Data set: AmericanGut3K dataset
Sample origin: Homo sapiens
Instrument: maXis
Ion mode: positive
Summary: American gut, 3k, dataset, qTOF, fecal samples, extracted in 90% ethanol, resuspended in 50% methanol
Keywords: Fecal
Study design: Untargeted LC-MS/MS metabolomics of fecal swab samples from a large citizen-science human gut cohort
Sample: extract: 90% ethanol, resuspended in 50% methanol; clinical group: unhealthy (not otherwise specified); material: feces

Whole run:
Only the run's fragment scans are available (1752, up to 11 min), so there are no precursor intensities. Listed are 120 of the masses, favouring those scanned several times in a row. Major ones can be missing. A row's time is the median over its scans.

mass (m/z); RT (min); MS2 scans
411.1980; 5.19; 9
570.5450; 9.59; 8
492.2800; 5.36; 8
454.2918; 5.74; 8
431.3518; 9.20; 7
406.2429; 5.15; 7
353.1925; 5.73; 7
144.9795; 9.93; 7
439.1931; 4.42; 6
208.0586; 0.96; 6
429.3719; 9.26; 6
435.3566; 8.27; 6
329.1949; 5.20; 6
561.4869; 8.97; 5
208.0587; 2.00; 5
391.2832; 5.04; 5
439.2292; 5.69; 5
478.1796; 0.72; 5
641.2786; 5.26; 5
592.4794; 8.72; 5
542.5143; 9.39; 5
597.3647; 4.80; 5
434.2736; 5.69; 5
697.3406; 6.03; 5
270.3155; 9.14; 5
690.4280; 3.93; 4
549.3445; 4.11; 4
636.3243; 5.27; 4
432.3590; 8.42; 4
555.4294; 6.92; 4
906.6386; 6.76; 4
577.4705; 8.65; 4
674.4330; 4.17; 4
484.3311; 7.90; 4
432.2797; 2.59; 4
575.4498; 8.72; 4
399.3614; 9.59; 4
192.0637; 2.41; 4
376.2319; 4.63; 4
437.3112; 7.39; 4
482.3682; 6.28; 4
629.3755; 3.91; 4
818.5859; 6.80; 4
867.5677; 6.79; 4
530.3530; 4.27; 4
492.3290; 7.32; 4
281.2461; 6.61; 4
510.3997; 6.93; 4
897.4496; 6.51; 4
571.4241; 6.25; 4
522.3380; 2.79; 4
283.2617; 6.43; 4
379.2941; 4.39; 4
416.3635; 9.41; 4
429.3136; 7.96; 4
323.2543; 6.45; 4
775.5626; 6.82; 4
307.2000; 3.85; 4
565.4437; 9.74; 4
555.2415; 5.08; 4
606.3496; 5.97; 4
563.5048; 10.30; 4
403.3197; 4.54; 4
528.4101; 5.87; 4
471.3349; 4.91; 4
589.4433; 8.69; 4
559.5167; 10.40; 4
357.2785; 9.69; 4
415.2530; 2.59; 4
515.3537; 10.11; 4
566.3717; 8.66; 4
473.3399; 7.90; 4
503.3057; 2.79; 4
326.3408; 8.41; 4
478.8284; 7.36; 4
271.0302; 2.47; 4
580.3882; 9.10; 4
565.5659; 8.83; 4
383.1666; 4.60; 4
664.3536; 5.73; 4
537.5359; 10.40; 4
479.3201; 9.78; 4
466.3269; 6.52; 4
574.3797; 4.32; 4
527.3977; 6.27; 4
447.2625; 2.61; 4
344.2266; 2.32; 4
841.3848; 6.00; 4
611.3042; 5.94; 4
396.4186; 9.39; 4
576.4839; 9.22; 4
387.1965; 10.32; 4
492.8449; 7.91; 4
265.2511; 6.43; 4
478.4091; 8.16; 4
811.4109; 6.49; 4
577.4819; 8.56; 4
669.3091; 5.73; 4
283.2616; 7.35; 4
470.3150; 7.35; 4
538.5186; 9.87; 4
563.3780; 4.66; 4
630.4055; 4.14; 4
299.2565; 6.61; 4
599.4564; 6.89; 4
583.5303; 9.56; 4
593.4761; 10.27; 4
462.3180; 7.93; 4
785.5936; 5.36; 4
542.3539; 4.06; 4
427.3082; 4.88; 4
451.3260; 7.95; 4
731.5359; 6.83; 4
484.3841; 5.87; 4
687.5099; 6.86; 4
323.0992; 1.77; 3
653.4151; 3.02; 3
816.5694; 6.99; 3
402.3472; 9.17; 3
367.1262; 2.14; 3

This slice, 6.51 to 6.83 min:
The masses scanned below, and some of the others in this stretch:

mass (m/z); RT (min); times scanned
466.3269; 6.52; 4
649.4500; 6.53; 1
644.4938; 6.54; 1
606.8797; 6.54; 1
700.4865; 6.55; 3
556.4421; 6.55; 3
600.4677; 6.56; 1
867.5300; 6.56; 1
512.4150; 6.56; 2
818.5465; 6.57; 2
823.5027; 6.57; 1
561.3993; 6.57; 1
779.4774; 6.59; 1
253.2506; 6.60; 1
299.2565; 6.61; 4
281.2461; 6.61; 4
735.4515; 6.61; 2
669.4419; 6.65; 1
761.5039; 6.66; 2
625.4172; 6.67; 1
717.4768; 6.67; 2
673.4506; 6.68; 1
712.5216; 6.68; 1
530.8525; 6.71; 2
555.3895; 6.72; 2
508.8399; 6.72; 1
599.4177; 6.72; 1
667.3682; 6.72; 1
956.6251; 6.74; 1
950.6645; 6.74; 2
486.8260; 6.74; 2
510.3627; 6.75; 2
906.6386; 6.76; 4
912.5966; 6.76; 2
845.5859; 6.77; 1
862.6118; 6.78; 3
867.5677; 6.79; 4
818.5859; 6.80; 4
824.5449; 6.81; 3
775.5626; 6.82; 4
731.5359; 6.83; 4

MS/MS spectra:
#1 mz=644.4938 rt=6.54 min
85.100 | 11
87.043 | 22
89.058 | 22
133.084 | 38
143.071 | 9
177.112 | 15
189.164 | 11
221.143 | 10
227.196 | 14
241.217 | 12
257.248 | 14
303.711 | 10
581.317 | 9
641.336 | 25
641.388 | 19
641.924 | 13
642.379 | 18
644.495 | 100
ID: Ion C32H70NO11+, likely [M+NH4]+ of C32H66O11; structure open.

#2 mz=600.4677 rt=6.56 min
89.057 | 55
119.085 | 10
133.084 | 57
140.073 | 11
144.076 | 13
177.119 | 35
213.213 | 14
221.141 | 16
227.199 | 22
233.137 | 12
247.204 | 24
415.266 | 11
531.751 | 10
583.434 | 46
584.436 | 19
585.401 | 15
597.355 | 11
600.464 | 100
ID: Ion formula C30H66NO10+; adduct and structure open. This scan alone may not settle the call.

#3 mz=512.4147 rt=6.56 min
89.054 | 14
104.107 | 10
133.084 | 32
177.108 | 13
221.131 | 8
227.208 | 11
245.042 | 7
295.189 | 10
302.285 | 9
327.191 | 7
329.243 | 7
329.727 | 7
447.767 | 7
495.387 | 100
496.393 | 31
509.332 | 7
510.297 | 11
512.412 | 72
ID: Precursor loses NH3 to 495.387. Ion formula C26H58NO8+; adduct and structure open. This scan alone may not settle the call.

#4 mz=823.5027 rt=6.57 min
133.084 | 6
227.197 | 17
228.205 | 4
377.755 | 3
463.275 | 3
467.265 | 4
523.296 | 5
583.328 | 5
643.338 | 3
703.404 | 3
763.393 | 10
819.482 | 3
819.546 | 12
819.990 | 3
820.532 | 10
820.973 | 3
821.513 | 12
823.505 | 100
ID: Ion formula C39H76NaO16+; adduct and structure open. Another ion of the same compound would help confirm this.

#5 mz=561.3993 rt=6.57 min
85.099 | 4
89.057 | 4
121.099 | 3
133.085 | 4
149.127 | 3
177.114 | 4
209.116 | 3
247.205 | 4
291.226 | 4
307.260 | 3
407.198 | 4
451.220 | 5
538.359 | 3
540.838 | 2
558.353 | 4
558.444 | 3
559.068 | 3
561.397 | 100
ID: Best ion formula, uncertain: C28H58NaO9+. This scan alone may not settle the call.

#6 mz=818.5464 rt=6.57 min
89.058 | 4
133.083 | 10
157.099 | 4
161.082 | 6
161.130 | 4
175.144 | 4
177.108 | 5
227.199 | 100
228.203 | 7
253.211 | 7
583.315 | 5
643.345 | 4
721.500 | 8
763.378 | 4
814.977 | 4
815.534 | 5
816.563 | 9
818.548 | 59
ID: Ion C39H80NO16+, likely [M+NH4]+ of C39H76O16; structure open. This scan alone may not settle the call.

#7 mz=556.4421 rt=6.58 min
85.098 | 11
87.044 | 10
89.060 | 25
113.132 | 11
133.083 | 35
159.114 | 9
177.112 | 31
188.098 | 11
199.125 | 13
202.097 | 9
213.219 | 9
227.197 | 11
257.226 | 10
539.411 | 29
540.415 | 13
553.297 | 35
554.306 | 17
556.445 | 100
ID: Small ions: 113.132 C8H17+, 89.060 C4H9O2+, 87.044 C4H7O2+. No confident formula. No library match.

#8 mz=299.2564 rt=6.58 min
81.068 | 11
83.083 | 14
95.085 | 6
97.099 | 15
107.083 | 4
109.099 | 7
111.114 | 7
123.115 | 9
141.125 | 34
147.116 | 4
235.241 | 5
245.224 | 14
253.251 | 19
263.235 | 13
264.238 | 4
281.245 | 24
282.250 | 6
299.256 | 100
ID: Precursor loses H2O to 281.245, 2 H2O to 263.235, CH2O2 to 253.251, 3 H2O to 245.224. Ion formula C18H35O3+; adduct and structure open. This scan alone may not settle the call.

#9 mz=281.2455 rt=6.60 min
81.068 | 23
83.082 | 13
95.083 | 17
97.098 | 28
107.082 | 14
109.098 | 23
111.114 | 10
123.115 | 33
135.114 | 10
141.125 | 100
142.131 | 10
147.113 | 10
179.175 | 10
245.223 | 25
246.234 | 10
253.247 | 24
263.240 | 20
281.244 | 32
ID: Precursor loses 2 H2O to 245.223. Ion formula C18H33O2+; adduct and structure open. This scan alone may not settle the call. Some main peaks are unassigned, so the spectrum may be mixed.

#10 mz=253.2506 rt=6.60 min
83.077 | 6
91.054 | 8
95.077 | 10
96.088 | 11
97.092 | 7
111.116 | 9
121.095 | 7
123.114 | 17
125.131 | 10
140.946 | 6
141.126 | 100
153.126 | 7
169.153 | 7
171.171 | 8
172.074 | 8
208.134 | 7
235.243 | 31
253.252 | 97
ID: Ion formula C17H33O+; adduct and structure open. This scan alone may not settle the call.

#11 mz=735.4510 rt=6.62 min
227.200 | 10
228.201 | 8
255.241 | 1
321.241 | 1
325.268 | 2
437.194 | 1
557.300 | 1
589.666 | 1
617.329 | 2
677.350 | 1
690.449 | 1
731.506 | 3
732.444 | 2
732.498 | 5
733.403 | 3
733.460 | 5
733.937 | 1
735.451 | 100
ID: Best ion formula, uncertain: C35H68NaO14+. Another ion of the same compound would help confirm this.

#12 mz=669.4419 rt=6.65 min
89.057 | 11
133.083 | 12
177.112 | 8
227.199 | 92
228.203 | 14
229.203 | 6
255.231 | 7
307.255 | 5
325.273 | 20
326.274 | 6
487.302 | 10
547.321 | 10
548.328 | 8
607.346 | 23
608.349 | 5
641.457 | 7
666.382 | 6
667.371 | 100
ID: Ion C33H65O13+, likely [M+H]+ of C33H64O13; structure open.

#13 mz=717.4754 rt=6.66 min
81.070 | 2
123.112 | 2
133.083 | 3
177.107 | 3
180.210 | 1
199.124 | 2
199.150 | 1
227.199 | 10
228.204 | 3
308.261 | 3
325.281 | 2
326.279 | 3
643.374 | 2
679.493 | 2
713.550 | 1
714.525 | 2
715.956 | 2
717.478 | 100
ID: Best ion formula, uncertain: C38H69O12+. This scan alone may not settle the call.

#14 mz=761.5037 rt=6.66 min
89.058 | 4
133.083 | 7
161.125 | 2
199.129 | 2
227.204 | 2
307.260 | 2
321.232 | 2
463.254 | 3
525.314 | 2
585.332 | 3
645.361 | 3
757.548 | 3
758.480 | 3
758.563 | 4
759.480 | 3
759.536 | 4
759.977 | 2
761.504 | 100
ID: Best ion formula, uncertain: C40H73O13+. This scan alone may not settle the call.

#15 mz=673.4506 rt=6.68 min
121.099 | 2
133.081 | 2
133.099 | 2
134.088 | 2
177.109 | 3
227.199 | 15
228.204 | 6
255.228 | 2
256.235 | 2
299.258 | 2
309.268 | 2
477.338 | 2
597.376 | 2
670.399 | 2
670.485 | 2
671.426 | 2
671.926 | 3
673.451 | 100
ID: Best ion formula, uncertain: C36H65O11+. This scan alone may not settle the call.

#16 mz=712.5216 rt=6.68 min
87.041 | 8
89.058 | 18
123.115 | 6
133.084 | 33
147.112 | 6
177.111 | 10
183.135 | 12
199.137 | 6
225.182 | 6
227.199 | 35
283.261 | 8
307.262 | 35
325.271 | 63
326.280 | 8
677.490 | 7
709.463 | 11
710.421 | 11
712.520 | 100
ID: Ion C36H74NO12+, likely [M+NH4]+ of C36H70O12; structure open. This scan alone may not settle the call.

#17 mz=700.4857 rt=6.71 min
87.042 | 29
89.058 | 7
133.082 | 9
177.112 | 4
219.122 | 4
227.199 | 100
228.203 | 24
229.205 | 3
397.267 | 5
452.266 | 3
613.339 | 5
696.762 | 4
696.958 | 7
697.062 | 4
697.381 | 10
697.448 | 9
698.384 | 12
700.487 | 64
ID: Tentatively CCCCCCCCCCCC(=O)OCCOCCOCCOCCOCCOCCOCCOCCOCCOCCOC(C)=O or a related isomer (C34H66O13, [M+NH4]+). This scan alone may not settle the call.

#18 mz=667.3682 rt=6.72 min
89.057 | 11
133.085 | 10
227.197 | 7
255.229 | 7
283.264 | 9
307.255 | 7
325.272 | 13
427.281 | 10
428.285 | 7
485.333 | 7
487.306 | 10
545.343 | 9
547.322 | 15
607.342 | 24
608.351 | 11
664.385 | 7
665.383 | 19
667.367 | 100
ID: Precursor loses C6H12O6 to 487.306. No confident formula. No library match.

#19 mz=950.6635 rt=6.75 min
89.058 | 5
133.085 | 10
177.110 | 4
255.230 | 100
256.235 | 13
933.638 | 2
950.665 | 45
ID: [M+NH4]+ of C46H92O18; probably CCCCCCCCCCCCCC(=O)OCCOCCOCCOCCOCCOCCOCCOCCOCCOCCOCCOCCOCCOCCOCCOCCO or a near isomer. Likely class: Fatty Acyls.

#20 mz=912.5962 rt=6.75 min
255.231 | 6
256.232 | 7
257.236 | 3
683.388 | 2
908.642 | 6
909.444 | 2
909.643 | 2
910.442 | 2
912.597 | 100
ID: Best ion formula, uncertain: C49H87NO12P+. This scan alone may not settle the call.

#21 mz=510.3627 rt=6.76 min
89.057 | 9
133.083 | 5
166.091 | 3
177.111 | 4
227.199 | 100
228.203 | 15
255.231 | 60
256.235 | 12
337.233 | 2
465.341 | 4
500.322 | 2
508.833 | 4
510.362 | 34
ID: Fragment formulas: 255.231 C16H31O2+, 227.199 C14H27O2+. Best ion formula, uncertain: C25H52NO9+.
Candidates for C25H48O9 [M+NH4]+, with the chance of each: CCCCCCCCCCCC(=O)OCCOCCOCCOCCOCCOCC(=O)OC, p=0.42; CCCCCCCCCCCC(=O)OCCOCCOCCOCCOCCOCCC(=O)O, p=0.12; other, p=0.46

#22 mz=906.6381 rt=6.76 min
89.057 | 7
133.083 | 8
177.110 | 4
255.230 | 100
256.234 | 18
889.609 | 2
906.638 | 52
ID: Tentatively Menaquinone-4, CC(C)=CCCC(C)=CCCC(C)=CCCC(C)=CCC1=C(C)C(=O)c2ccccc2C1=O or a related isomer (C31H40O2, [2M+NH4]+). Another ion of the same compound would help confirm this.

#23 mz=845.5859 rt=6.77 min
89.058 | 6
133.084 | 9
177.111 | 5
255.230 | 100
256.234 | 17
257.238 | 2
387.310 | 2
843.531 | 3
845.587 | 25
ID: Best ion formula, uncertain: C42H85O16+. Another ion of the same compound would help confirm this.

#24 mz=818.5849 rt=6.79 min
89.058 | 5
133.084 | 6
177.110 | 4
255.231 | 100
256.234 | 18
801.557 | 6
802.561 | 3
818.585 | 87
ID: [M+NH4]+ of C40H80O15; probably CCCCCCCCCCCCCC(=O)OCCOCCOCCOCCOCCOCCOCCOCCOCCOCCOCCOCCOCCO or a near isomer. Likely class: Fatty Acyls.

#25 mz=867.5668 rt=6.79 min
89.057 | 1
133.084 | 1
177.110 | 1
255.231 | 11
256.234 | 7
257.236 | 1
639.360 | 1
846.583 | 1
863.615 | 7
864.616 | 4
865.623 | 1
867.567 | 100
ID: Best ion formula, uncertain: C42H84NaO16+. Another ion of the same compound would help confirm this.

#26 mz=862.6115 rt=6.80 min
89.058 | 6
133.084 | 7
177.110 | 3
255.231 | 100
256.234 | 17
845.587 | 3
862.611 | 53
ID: [M+NH4]+ of C42H84O16; probably CCCCCCCCCCCCCC(=O)OCCOCCOCCOCCOCCOCCOCCOCCOCCOCCOCCOCCOCCOCCO or a near isomer. Likely class: Fatty Acyls.

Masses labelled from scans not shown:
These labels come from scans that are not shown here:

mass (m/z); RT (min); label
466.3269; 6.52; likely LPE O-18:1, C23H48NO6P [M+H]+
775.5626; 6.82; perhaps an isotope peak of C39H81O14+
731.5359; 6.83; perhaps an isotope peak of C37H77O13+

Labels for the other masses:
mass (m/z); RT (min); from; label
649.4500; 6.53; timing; probably [M+Na]+ of the molecule that gives 644.4938 (C32H66O11)
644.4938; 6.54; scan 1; probably C32H66O11 [M+NH4]+
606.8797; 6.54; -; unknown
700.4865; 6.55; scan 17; tentatively CCCCCCCCCCCC(=O)OCCOCCOCCOCCOCCOCCOCCOCCOCCOCCOC(C)=O or an isomer, C34H66O13 [M+NH4]+, usually a lab contaminant
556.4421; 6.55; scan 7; unknown
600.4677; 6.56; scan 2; probably C30H66NO10+
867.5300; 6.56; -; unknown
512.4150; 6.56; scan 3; probably C26H58NO8+
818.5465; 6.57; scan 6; probably C39H76O16 [M+NH4]+
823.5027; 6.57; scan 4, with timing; probably [M+Na]+ of the molecule that gives 818.5465 (C39H76O16)
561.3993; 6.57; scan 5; tentatively C28H58NaO9+
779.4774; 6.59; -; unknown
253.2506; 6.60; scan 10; probably C17H33O+
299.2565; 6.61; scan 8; probably C18H35O3+
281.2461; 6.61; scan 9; probably C18H33O2+ (the spectrum may be mixed)
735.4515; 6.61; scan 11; tentatively C35H68NaO14+
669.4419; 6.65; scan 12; probably C33H64O13 [M+H]+
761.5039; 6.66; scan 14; tentatively C40H73O13+
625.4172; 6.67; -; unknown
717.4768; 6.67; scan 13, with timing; tentatively C38H69O12+, though it may just be [M+Na]+ of the molecule that gives 712.5216 (C36H70O12)
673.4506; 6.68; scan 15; tentatively C36H65O11+
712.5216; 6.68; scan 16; probably C36H70O12 [M+NH4]+
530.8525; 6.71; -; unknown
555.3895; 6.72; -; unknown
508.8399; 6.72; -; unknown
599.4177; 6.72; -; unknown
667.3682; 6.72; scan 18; unknown
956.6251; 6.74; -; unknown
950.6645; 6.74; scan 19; likely CCCCCCCCCCCCCC(=O)OCCOCCOCCOCCOCCOCCOCCOCCOCCOCCOCCOCCOCCOCCOCCOCCO or an isomer, C46H92O18 [M+NH4]+, usually a lab contaminant
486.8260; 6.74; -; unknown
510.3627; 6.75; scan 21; tentatively C25H52NO9+
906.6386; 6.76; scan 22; tentatively Menaquinone-4 or an isomer, C31H40O2 [2M+NH4]+
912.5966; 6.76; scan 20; tentatively C49H87NO12P+
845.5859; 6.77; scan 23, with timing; probably [M+H]+ of the molecule that gives 862.6118 (C42H84O16), usually a lab contaminant
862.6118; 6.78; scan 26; likely CCCCCCCCCCCCCC(=O)OCCOCCOCCOCCOCCOCCOCCOCCOCCOCCOCCOCCOCCOCCO or an isomer, C42H84O16 [M+NH4]+, usually a lab contaminant
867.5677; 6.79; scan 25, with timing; probably [M+Na]+ of the molecule that gives 862.6118 (C42H84O16), usually a lab contaminant
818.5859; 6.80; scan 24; likely CCCCCCCCCCCCCC(=O)OCCOCCOCCOCCOCCOCCOCCOCCOCCOCCOCCOCCOCCO or an isomer, C40H80O15 [M+NH4]+, usually a lab contaminant
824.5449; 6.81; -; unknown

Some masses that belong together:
- At 6.54 min, 2 masses probably come from one molecule, C32H66O11: 644.4938 [M+NH4]+ and 649.4500 [M+Na]+.
- At 6.57 min, 2 masses probably come from one molecule, C39H76O16: 818.5465 [M+NH4]+ and 823.5027 [M+Na]+.
- At 6.78 min, 3 masses probably come from one molecule, likely CCCCCCCCCCCCCC(=O)OCCOCCOCCOCCOCCOCCOCCOCCOCCOCCOCCOCCOCCOCCO or an isomer (C42H84O16), usually a lab contaminant: 862.6118 [M+NH4]+, 845.5859 [M+H]+ and 867.5677 [M+Na]+.